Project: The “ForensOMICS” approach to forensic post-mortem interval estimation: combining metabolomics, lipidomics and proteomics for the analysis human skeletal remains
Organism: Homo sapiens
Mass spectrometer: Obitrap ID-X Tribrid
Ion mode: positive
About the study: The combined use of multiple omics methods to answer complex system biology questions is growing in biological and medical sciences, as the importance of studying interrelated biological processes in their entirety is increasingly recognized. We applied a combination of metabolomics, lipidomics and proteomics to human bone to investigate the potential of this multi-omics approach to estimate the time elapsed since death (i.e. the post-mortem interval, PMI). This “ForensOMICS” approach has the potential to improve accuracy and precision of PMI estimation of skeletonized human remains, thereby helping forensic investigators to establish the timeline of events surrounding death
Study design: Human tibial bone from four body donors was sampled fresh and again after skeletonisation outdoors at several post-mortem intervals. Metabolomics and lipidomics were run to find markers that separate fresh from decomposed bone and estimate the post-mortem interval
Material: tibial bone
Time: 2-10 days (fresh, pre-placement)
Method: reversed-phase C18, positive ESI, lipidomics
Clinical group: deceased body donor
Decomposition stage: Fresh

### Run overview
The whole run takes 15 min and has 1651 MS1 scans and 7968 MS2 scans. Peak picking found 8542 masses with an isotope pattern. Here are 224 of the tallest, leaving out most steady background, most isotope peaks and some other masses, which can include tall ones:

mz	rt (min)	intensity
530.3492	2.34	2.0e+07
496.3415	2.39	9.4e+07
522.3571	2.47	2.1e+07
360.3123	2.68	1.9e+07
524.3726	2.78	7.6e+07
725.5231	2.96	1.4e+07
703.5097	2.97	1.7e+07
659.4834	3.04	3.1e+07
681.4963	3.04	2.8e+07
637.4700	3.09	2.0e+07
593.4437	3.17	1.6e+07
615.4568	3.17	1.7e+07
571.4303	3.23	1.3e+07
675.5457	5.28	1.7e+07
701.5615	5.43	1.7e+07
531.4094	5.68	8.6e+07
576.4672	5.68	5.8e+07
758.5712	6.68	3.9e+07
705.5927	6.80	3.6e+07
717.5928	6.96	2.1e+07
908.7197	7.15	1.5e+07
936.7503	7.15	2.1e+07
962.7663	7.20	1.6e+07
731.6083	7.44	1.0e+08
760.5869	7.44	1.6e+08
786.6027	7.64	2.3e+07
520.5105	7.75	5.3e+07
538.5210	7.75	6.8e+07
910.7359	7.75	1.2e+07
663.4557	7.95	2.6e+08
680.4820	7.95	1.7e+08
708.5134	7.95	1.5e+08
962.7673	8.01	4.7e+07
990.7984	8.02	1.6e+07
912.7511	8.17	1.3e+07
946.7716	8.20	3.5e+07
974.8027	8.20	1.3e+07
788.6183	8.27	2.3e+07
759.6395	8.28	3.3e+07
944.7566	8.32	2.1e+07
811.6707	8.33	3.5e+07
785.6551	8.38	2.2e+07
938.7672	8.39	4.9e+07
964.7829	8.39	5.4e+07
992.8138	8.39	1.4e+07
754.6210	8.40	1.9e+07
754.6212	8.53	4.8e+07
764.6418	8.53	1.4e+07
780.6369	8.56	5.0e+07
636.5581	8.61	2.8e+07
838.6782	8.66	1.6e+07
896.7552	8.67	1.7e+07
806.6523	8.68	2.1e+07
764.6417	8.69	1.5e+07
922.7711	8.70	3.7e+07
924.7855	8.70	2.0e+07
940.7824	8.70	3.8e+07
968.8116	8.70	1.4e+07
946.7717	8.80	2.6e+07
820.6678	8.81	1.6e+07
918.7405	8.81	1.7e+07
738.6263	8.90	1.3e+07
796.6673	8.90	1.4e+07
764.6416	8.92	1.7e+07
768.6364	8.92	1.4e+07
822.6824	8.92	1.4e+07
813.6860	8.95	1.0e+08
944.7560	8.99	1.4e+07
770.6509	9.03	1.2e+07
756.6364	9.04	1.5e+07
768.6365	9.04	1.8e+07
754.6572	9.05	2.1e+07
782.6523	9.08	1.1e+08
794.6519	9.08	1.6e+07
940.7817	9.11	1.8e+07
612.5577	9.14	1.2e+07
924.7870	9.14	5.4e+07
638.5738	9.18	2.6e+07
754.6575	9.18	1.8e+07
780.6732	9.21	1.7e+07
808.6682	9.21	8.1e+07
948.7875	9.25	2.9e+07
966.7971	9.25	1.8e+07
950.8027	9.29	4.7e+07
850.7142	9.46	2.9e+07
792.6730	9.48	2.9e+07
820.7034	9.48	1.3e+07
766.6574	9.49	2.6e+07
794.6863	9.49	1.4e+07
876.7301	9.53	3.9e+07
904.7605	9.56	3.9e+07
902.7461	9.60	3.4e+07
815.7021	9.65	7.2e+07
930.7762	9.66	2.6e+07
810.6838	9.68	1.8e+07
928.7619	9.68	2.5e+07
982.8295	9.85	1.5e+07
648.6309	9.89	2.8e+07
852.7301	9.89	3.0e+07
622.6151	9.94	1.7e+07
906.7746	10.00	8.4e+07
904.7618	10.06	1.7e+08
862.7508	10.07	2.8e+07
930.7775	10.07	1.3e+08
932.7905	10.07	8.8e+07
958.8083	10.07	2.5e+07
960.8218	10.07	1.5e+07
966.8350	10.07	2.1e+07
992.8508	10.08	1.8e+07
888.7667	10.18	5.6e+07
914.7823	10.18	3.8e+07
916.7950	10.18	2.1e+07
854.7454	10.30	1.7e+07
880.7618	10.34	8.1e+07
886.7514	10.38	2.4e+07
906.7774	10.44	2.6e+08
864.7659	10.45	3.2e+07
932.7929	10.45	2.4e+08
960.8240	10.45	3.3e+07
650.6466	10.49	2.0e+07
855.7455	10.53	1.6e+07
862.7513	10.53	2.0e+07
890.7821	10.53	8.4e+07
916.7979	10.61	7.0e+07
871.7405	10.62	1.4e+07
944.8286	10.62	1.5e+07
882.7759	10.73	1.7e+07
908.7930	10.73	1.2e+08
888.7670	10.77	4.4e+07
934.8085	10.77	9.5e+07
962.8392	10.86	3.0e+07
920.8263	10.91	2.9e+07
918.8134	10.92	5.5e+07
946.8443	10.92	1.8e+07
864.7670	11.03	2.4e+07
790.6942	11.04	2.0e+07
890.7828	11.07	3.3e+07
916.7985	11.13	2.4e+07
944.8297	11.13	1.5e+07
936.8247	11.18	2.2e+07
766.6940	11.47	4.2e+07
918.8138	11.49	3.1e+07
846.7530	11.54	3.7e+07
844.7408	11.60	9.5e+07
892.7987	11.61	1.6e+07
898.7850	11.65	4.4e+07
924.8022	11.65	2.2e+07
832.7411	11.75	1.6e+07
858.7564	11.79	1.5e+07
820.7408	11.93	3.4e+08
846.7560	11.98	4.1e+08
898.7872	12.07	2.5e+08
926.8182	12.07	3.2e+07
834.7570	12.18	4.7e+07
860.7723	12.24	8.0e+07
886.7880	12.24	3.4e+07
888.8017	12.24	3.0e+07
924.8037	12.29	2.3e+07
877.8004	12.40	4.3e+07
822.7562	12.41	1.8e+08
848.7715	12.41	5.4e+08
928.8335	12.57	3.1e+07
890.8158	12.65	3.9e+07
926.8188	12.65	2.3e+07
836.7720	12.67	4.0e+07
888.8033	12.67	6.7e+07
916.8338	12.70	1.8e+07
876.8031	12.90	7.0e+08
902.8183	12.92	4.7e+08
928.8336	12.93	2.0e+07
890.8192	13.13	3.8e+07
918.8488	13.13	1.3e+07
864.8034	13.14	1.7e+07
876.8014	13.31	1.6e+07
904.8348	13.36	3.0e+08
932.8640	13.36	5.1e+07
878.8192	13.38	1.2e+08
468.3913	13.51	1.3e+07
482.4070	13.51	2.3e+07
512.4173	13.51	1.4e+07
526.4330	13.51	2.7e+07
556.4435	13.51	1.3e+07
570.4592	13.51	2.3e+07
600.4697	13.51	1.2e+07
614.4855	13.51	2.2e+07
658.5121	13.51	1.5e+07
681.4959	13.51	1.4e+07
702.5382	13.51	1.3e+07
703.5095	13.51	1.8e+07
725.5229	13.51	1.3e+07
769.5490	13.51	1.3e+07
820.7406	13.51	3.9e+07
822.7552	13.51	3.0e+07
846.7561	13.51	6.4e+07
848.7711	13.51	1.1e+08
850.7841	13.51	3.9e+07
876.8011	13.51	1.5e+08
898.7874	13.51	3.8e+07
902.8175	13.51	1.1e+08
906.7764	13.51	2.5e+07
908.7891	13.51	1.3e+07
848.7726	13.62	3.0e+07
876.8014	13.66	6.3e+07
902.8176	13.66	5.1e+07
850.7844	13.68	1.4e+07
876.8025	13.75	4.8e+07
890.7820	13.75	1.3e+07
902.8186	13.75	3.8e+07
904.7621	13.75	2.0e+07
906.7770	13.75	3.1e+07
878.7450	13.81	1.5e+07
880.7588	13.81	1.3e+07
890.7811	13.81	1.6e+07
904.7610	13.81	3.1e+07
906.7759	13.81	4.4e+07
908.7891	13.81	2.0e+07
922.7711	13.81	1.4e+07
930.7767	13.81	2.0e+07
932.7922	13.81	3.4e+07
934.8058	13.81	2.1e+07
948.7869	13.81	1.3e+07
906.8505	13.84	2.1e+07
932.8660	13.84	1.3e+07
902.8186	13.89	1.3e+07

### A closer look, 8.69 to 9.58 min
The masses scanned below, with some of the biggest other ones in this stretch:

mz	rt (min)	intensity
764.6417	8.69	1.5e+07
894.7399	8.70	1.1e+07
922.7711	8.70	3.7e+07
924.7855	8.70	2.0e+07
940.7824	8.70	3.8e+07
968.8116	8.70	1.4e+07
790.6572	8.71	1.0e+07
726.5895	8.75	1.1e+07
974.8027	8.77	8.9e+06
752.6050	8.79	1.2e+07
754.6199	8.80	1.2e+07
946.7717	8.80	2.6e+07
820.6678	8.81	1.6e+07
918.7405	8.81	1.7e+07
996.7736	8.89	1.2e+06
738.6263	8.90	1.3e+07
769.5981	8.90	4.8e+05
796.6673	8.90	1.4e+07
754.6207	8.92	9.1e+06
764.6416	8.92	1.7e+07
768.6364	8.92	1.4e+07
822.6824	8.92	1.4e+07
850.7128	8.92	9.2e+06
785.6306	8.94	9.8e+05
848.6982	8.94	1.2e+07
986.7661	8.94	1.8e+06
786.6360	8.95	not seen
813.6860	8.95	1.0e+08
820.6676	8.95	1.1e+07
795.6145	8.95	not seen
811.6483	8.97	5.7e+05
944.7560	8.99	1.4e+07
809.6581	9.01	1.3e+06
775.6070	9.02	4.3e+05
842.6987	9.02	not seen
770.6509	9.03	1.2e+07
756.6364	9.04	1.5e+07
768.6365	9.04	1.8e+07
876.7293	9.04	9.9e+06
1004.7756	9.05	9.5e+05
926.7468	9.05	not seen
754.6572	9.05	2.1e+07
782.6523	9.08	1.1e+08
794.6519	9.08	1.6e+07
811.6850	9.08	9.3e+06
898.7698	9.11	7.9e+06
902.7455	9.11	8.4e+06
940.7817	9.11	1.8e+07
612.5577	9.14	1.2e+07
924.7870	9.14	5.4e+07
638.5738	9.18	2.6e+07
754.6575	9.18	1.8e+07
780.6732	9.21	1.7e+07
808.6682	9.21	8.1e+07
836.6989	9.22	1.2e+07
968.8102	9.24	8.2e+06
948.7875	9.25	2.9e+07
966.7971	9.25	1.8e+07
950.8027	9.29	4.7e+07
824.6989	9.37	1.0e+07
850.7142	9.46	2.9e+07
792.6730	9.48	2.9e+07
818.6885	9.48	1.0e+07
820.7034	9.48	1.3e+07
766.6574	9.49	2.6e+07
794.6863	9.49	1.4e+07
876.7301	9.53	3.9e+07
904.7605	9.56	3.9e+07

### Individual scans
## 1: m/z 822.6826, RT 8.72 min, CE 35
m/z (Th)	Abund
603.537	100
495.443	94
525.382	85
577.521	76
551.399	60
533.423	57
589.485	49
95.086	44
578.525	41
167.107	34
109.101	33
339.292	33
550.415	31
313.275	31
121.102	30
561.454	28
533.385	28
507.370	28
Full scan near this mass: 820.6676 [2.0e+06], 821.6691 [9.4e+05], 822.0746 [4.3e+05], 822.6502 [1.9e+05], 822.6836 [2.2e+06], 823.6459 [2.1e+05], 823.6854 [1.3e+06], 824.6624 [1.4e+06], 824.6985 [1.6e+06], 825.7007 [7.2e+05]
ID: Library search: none. No formula scored well. Low-mass fragments fit 167.107 C10H15O2+, 109.101 C8H13+, 95.086 C7H11+.

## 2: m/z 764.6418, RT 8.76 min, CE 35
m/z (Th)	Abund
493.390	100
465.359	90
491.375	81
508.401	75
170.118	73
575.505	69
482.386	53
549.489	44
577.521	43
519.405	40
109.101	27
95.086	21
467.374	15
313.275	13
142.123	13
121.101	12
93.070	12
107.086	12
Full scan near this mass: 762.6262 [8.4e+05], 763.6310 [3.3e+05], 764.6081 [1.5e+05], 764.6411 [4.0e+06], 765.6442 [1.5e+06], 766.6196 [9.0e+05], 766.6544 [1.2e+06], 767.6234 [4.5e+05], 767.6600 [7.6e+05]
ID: Tentative composition C46H86NO7+.
Fragment ions: m/z 93.070 C7H9+ | m/z 95.086 C7H11+ | m/z 107.086 C8H11+ | m/z 109.101 C8H13+ | m/z 170.118 C9H16NO2+ | m/z 313.275 C19H37O3+ | m/z 465.359 C28H49O5+ | m/z 467.374 C28H51O5+ | m/z 482.386 C28H52NO5+ | m/z 491.375 C30H51O5+ | m/z 493.390 C30H53O5+ | m/z 508.401 C30H54NO5+ | m/z 519.405 C32H55O5+ | m/z 549.489 C35H65O4+ | m/z 575.505 C37H67O4+ (C9H19NO3 lost) | m/z 577.521 C37H69O4+ (C9H17NO3 lost)

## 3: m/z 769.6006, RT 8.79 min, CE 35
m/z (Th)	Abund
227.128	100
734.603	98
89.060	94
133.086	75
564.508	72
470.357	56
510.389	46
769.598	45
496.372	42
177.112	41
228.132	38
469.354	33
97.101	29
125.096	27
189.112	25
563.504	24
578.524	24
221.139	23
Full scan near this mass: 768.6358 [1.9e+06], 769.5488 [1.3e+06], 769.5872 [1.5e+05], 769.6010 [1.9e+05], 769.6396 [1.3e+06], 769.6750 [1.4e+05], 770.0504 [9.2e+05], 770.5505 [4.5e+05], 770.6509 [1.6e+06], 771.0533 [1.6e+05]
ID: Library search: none. No formula scored well. Low-mass fragments fit 133.086 C6H13O3+, 125.096 C8H13O+, 97.101 C7H13+, 89.060 C4H9O2+. Often a marker: 133.086 (polyethylene glycol unit), 89.060 (polyethylene glycol unit); isomers are possible. The spectrum may be mixed.

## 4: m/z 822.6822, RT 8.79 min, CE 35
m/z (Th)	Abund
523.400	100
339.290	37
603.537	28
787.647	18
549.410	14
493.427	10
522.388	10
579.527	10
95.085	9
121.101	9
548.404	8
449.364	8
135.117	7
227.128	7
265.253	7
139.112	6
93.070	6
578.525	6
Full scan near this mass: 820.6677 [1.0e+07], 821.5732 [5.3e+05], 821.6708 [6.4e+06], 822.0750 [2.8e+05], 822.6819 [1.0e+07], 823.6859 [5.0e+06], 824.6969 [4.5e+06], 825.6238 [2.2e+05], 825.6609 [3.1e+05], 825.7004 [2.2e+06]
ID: Tentative composition C49H92NO8+.
Fragment ions: m/z 93.070 C7H9+ | m/z 95.085 C7H11+ | m/z 139.112 C9H15O+ | m/z 227.128 C12H19O4+ | m/z 265.253 C18H33O+ | m/z 339.290 C21H39O3+ | m/z 449.364 C28H49O4+ | m/z 493.427 C31H57O4+ | m/z 523.400 C31H55O6+ | m/z 603.537 C39H71O4+ | m/z 787.647 C49H87O7+ (H2O + NH3 lost)

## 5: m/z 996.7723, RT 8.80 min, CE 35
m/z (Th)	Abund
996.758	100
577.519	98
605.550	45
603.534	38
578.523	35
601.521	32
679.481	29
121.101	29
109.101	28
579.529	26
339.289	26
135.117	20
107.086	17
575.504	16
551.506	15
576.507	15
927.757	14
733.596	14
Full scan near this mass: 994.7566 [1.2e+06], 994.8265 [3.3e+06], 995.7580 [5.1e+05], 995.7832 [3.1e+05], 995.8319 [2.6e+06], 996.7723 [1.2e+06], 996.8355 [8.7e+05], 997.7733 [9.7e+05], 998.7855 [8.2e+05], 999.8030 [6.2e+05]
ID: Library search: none. No formula scored well. Low-mass fragments fit 109.101 C8H13+, 107.086 C8H11+.

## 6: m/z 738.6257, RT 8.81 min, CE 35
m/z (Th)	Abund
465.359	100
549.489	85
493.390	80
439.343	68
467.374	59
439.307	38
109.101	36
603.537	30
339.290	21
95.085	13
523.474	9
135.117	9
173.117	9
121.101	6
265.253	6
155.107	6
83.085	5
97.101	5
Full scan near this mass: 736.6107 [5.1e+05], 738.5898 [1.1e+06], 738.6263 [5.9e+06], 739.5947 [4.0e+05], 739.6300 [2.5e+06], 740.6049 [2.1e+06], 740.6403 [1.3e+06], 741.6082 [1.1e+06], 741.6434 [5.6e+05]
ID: Tentatively CCCCCC=CCC=CCCCCCCCC(=O)OCC(CO)COC(=O)CCCC(=O)OC(CCCCCCCC)CCCCCCCC or a related isomer (C44H80O7, [M+NH4]+).
Fragment ions: m/z 83.085 C6H11+ | m/z 95.085 C7H11+ | m/z 97.101 C7H13+ | m/z 109.101 C8H13+ | m/z 155.107 C9H15O2+ | m/z 173.117 C9H17O3+ | m/z 265.253 C18H33O+ | m/z 339.290 C21H39O3+ | m/z 439.307 C25H43O6+ | m/z 439.343 C26H47O5+ | m/z 465.359 C28H49O5+ | m/z 467.374 C28H51O5+ | m/z 493.390 C30H53O5+ | m/z 523.474 C33H63O4+ | m/z 549.489 C35H65O4+ (C9H19NO3 lost) | m/z 603.537 C39H71O4+ (C5H13NO3 lost)

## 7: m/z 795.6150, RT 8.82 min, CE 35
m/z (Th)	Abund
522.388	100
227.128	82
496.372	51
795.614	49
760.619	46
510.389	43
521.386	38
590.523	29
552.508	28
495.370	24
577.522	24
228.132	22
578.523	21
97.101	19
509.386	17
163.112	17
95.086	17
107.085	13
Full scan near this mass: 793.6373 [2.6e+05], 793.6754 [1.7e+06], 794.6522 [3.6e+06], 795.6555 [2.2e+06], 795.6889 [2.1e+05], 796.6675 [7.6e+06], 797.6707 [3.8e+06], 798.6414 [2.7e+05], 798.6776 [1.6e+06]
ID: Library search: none. No formula scored well. Low-mass fragments fit 163.112 C11H15O+, 107.085 C8H11+, 97.101 C7H13+, 95.086 C7H11+.

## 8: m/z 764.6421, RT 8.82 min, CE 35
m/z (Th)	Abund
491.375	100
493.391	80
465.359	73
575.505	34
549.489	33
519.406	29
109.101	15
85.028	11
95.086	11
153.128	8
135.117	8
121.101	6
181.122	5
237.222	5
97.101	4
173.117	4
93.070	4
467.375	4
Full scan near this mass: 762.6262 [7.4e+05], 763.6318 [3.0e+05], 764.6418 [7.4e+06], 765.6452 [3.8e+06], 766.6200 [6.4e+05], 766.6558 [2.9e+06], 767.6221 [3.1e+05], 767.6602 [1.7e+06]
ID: Likely formula C46H82O7 ([M+NH4]+, ion C46H86NO7+). Likely class: Glycerolipids.
Fragment ions: m/z 85.028 C4H5O2+ | m/z 95.086 C7H11+ | m/z 97.101 C7H13+ | m/z 109.101 C8H13+ | m/z 153.128 C10H17O+ | m/z 181.122 C11H17O2+ | m/z 237.222 C16H29O+ | m/z 465.359 C28H49O5+ | m/z 491.375 C30H51O5+ | m/z 493.391 C30H53O5+ | m/z 519.406 C32H55O5+ | m/z 549.489 C35H65O4+ | m/z 575.505 C37H67O4+ (C9H19NO3 lost)

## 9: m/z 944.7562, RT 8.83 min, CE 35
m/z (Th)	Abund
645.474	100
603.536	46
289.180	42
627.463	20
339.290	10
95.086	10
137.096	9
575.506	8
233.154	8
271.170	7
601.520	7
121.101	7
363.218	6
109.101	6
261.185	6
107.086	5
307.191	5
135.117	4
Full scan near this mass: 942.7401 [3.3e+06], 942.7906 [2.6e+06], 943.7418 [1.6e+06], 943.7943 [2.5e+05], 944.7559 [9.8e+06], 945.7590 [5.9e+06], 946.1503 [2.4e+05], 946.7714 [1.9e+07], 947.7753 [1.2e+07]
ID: Tentative composition C57H102NO9+.
Fragment ions: m/z 95.086 C7H11+ | m/z 107.086 C8H11+ | m/z 109.101 C8H13+ | m/z 137.096 C9H13O+ | m/z 233.154 C15H21O2+ | m/z 261.185 C17H25O2+ | m/z 271.170 C18H23O2+ | m/z 289.180 C18H25O3+ | m/z 307.191 C18H27O4+ | m/z 339.290 C21H39O3+ | m/z 363.218 C21H31O5+ | m/z 575.506 C37H67O4+ | m/z 601.520 C39H69O4+ | m/z 603.536 C39H71O4+ | m/z 627.463 C39H63O6+ | m/z 645.474 C39H65O7+

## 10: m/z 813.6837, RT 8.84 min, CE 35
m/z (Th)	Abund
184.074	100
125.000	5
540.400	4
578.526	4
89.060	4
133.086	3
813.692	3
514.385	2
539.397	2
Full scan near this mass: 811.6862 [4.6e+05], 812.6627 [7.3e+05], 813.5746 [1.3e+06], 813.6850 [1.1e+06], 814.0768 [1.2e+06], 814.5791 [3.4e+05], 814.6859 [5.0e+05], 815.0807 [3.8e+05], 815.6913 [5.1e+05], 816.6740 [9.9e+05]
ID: Likely formula C47H93N2O6P ([M+H]+, ion C47H94N2O6P+). Likely class: Sphingolipids. The spectrum may be mixed.
Fragment ions: m/z 125.000 C2H6O4P+ | m/z 184.074 C5H15NO4P+ | m/z 578.526 C33H73NO4P+ | m/z 813.692 precursor

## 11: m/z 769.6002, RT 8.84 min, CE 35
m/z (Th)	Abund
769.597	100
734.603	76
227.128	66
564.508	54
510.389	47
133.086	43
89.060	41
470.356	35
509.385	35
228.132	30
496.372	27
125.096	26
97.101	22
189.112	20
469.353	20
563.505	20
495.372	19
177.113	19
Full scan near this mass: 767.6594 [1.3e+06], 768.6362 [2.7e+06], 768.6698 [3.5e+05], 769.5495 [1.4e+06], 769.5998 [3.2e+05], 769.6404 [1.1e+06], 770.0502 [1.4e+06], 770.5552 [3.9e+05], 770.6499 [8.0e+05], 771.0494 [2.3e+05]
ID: Elutes with scan 8, and the two masses fit one molecule, C46H82O7, as [M+NH4]+ there and [M+Na]+ here. So this ion is probably C46H82NaO7+.
Fragment ions: m/z 97.101 C7H13+ | m/z 125.096 C8H13O+ | m/z 189.112 C9H17O4+ | m/z 227.128 C12H19O4+ | m/z 469.353 C27H49O6+ | m/z 509.385 C30H53O6+ | m/z 563.505 C36H67O4+ | m/z 769.597 precursor

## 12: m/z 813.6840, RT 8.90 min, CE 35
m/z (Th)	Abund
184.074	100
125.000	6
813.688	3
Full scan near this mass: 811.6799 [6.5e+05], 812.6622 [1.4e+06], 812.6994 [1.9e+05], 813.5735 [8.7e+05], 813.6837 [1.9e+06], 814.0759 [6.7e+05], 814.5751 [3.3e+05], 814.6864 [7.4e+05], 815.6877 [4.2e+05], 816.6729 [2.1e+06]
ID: SM 42:2;O2, C47H93N2O6P, [M+H]+; sphingomyelin by its class-specific fragments.
Fragment ions: m/z 125.000 C2H6O4P+ | m/z 184.074 C5H15NO4P+ | m/z 813.688 precursor

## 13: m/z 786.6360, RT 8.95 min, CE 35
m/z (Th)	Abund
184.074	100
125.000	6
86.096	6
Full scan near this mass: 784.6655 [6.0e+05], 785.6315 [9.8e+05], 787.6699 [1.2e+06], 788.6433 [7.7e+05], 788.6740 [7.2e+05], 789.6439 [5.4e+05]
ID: Likely formula C45H88NO7P ([M+H]+, ion C45H89NO7P+). Likely class: Glycerophospholipids.
Fragment ions: m/z 86.096 C5H12N+ | m/z 125.000 C2H6O4P+ | m/z 184.074 C5H15NO4P+

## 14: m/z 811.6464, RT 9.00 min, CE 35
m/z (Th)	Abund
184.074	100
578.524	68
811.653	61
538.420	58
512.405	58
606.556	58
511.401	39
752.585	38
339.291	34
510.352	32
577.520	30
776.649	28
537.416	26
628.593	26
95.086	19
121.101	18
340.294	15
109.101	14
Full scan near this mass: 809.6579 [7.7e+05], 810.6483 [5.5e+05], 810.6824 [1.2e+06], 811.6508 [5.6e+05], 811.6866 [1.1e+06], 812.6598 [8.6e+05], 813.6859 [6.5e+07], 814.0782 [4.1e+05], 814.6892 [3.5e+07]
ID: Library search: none. No formula scored well. Low-mass fragments fit 109.101 C8H13+, 95.086 C7H11+. The spectrum may be mixed.

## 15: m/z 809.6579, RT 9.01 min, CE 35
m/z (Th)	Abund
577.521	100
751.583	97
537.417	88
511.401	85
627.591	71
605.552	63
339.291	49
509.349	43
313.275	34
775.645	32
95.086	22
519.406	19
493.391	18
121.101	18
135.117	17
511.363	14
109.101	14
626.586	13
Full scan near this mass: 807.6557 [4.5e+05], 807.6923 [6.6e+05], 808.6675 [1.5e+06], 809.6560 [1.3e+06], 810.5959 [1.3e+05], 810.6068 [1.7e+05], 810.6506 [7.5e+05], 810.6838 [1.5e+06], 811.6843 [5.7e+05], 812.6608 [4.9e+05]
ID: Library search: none. No formula scored well. Low-mass fragments fit 109.101 C8H13+, 95.086 C7H11+.

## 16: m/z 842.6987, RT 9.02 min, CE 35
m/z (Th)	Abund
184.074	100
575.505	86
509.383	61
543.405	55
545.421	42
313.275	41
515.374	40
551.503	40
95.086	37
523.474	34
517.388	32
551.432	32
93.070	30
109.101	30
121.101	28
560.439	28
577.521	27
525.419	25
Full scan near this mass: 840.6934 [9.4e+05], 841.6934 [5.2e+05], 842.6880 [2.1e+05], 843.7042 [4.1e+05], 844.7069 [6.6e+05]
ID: Formula only (level 4): ion C49H97NO7P+; adduct uncertain.
Fragment ions: m/z 93.070 C7H9+ | m/z 95.086 C7H11+ | m/z 109.101 C8H13+ | m/z 184.074 C5H15NO4P+ | m/z 313.275 C19H37O3+ | m/z 523.474 C33H63O4+ | m/z 551.503 C35H67O4+ | m/z 575.505 C37H67O4+ | m/z 577.521 C37H69O4+

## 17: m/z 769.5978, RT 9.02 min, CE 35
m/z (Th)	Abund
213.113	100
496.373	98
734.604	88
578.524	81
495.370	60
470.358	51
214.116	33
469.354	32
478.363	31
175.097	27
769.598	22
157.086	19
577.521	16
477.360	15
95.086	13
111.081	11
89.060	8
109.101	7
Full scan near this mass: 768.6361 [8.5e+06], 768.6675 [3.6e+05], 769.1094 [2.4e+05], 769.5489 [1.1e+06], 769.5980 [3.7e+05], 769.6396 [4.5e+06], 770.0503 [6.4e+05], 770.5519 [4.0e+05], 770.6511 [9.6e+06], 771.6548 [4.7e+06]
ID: This mass peaks at the same time as that of scan 8, and together they fit one molecule, C46H82O7, as [M+NH4]+ there and [M+Na]+ here. So this ion is probably C46H82NaO7+.
Fragment ions: m/z 95.086 C7H11+ | m/z 109.101 C8H13+ | m/z 111.081 C7H11O+ | m/z 157.086 C8H13O3+ | m/z 175.097 C8H15O4+ | m/z 213.113 C11H17O4+ | m/z 469.354 C27H49O6+ | m/z 477.360 C29H49O5+ | m/z 495.370 C29H51O6+ | m/z 577.521 C37H69O4+ (C9H13NaO3 lost) | m/z 769.598 precursor

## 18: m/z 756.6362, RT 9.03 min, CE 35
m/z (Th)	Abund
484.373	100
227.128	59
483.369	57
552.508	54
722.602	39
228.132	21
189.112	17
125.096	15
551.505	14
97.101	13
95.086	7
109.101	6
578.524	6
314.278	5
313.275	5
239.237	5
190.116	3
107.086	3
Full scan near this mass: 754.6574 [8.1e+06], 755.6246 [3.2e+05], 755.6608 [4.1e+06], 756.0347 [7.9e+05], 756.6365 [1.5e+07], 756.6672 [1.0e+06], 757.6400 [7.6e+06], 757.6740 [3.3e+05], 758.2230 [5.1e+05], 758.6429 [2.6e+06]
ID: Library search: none. No formula scored well. Low-mass fragments fit 125.096 C8H13O+, 109.101 C8H13+, 97.101 C7H13+, 95.086 C7H11+.

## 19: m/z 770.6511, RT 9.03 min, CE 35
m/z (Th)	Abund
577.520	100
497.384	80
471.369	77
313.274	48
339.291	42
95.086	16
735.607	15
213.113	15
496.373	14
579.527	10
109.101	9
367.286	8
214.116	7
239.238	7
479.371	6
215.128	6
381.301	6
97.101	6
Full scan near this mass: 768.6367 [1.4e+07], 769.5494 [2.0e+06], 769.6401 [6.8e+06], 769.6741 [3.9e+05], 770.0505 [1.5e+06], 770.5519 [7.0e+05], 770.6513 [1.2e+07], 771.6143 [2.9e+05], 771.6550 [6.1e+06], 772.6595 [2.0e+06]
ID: Tentative composition C45H88NO8+.
Fragment ions: m/z 95.086 C7H11+ | m/z 97.101 C7H13+ | m/z 109.101 C8H13+ | m/z 213.113 C11H17O4+ | m/z 215.128 C11H19O4+ | m/z 239.238 C16H31O+ | m/z 313.274 C19H37O3+ | m/z 339.291 C21H39O3+ | m/z 381.301 C23H41O4+ | m/z 471.369 C27H51O6+ | m/z 497.384 C29H53O6+ | m/z 577.520 C37H69O4+ (C8H19NO4 lost)

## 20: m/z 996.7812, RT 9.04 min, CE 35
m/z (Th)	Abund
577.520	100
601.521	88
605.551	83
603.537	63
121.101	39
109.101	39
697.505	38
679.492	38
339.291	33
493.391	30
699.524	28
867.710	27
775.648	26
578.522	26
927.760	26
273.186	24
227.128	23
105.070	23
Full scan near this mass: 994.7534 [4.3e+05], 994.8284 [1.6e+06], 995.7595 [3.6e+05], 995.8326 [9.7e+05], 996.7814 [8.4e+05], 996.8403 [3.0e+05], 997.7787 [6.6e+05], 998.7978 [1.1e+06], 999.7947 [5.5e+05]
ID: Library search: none. No formula scored well. Low-mass fragments fit 109.101 C8H13+, 105.070 C8H9+.

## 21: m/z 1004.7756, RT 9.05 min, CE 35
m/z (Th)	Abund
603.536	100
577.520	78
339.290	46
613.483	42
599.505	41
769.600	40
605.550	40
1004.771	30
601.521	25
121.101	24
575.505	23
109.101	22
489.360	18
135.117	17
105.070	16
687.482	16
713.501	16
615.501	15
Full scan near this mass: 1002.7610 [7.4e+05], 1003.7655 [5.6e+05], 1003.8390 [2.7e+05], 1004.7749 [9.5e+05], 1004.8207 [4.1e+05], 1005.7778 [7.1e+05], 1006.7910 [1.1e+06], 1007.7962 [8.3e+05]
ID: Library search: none. No formula scored well. Low-mass fragments fit 109.101 C8H13+, 105.070 C8H9+.

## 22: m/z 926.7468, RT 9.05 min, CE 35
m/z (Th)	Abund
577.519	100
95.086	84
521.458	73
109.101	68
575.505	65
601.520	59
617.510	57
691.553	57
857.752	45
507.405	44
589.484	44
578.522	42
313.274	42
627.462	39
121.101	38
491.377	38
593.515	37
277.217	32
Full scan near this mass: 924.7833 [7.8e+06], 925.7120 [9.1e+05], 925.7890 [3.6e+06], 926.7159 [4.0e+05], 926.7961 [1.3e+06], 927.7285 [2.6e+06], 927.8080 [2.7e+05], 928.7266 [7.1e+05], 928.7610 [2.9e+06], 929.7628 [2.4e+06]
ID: Tentative composition C55H101NNaO8+. This ion alone may not settle the call.
Fragment ions: m/z 95.086 C7H11+ | m/z 109.101 C8H13+ | m/z 277.217 C18H29O2+ | m/z 313.274 C19H37O3+ | m/z 491.377 C33H49NO2+• | m/z 507.405 C31H55O5+ | m/z 521.458 C33H61O4+ | m/z 575.505 C37H67O4+ | m/z 589.484 C37H65O5+ | m/z 593.515 C37H69O5+ | m/z 601.520 C39H69O4+ | m/z 617.510 C37H70NaO5+ | m/z 627.462 C37H64NaO6+ | m/z 691.553 C42H75O7+

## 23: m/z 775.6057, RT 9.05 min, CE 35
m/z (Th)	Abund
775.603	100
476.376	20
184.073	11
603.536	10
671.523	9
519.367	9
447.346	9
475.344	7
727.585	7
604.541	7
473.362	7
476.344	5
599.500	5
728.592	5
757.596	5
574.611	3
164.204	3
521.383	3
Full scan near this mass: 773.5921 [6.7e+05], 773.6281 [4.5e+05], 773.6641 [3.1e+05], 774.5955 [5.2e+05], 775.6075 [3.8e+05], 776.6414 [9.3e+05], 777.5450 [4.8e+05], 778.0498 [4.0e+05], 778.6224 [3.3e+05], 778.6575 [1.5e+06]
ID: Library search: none. No formula scored well. Neutral losses: H2O to 757.596.

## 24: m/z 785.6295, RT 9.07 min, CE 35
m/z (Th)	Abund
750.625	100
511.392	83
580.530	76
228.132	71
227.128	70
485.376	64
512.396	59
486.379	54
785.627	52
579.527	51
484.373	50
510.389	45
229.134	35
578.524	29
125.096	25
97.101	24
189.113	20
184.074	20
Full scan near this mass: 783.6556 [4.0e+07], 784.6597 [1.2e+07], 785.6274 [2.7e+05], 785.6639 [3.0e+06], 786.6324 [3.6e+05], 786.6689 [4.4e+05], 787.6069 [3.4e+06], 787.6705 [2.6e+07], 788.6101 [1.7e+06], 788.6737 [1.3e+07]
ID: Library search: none. No formula scored well. Low-mass fragments fit 125.096 C8H13O+, 97.101 C7H13+. The spectrum may be mixed.

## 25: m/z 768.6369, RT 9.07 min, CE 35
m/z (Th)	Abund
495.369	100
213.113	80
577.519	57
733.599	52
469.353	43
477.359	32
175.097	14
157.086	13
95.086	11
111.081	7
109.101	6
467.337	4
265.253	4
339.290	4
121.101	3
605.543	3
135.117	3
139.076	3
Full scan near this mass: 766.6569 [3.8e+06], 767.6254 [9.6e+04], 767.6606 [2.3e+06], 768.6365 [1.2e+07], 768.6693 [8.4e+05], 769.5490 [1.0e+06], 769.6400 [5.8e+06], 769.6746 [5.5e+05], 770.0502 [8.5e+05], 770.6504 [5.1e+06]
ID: Tentative composition C45H86NO8+.
Fragment ions: m/z 95.086 C7H11+ | m/z 109.101 C8H13+ | m/z 111.081 C7H11O+ | m/z 157.086 C8H13O3+ | m/z 175.097 C8H15O4+ | m/z 213.113 C11H17O4+ | m/z 467.337 C27H47O6+ | m/z 469.353 C27H49O6+ | m/z 495.369 C29H51O6+ | m/z 577.519 C37H69O4+ (C8H17NO4 lost) | m/z 733.599 C45H81O7+ (H2O + NH3 lost)

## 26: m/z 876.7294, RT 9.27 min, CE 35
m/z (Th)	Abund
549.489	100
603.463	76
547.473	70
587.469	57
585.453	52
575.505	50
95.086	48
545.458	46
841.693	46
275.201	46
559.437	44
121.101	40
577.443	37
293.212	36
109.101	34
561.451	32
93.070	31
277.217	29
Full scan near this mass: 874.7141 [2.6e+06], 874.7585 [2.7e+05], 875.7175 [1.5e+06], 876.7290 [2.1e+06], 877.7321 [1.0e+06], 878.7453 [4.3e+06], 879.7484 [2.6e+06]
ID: Tentative composition C53H98NO8+. Likely class: Glycerolipids.
Fragment ions: m/z 93.070 C7H9+ | m/z 95.086 C7H11+ | m/z 109.101 C8H13+ | m/z 275.201 C18H27O2+ | m/z 277.217 C18H29O2+ | m/z 293.212 C18H29O3+ | m/z 545.458 C35H61O4+ | m/z 547.473 C35H63O4+ | m/z 549.489 C35H65O4+ | m/z 559.437 C35H59O5+ | m/z 561.451 C35H61O5+ | m/z 575.505 C37H67O4+ | m/z 587.469 C37H63O5+ | m/z 603.463 C37H63O6+ | m/z 841.693 C53H93O7+ (H2O + NH3 lost)

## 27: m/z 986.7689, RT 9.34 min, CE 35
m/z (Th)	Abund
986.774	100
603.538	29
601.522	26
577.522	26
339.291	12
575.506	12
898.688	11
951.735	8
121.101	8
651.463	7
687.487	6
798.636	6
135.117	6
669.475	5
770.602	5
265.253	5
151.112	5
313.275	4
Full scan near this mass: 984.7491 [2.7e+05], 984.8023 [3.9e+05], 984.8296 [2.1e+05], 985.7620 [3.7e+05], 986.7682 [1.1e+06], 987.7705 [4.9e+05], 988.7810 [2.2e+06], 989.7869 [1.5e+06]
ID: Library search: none. No formula scored well. Low-mass fragments fit 151.112 C10H15O+.

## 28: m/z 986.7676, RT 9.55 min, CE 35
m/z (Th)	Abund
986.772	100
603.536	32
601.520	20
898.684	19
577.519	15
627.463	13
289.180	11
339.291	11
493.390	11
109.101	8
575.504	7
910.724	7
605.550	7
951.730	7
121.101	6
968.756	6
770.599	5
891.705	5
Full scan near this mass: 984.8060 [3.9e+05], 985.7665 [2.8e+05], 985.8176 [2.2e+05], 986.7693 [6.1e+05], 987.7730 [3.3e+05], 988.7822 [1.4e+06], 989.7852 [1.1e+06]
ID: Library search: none. No formula scored well. Neutral losses: H2O to 968.756, H2O + NH3 to 951.730. Low-mass fragments fit 109.101 C8H13+.

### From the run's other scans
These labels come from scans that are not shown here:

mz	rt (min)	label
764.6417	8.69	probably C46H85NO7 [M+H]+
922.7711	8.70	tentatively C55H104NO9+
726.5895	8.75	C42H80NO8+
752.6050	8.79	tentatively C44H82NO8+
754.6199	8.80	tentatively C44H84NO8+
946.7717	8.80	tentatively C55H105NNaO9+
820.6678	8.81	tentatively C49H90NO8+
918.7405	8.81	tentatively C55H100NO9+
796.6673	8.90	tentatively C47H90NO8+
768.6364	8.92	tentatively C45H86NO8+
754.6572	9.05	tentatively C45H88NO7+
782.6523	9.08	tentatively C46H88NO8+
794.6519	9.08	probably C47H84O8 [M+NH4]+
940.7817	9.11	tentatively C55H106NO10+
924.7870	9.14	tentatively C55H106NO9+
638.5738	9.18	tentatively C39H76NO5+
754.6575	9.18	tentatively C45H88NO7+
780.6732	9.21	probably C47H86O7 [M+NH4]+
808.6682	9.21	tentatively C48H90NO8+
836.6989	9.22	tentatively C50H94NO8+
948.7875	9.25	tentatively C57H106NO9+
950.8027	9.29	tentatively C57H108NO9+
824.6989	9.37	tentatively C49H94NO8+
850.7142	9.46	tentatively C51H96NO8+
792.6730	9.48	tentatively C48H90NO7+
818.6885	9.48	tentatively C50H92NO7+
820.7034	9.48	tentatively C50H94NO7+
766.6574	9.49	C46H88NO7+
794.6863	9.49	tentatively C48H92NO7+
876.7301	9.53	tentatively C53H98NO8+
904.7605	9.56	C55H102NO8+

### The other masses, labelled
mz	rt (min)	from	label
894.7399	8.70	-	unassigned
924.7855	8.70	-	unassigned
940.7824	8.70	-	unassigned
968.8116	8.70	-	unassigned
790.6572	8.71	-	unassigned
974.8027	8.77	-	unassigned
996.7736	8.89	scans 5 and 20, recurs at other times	unassigned (perhaps background, or a peak's tail)
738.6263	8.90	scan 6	tentatively CCCCCC=CCC=CCCCCCCCC(=O)OCC(CO)COC(=O)CCCC(=O)OC(CCCCCCCC)CCCCCCCC or an isomer, C44H80O7 [M+NH4]+
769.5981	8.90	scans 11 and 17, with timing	probably [M+Na]+ of the molecule that gives 764.6416 (C46H82O7)
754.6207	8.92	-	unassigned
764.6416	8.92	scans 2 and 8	probably C46H82O7 [M+NH4]+
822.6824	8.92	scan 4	tentatively C49H92NO8+
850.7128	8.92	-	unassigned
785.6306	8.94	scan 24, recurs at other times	unassigned (perhaps background, or a peak's tail)
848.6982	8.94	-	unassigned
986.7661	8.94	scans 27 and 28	unassigned
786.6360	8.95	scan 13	probably C45H88NO7P [M+H]+ (not in the survey scan, so doubtful)
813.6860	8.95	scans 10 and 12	SM 42:2;O2, C47H93N2O6P [M+H]+
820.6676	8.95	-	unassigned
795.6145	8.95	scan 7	unassigned
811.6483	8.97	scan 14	unassigned
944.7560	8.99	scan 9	tentatively C57H102NO9+
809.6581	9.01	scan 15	unassigned
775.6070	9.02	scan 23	unassigned
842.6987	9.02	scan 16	C49H97NO7P+ (not in the survey scan, so doubtful)
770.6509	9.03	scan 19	tentatively C45H88NO8+
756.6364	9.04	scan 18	unassigned
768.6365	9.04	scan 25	tentatively C45H86NO8+
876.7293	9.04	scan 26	tentatively C53H98NO8+
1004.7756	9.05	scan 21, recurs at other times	unassigned (perhaps background, or a peak's tail)
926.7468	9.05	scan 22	tentatively C55H101NNaO8+ (not in the survey scan, so doubtful)
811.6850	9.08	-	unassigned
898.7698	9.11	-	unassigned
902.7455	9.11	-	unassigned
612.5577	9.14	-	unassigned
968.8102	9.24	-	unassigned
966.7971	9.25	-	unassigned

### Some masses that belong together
- At 8.92 min, 2 masses probably come from one molecule, C46H82O7: 764.6416 [M+NH4]+ and 769.5981 [M+Na]+.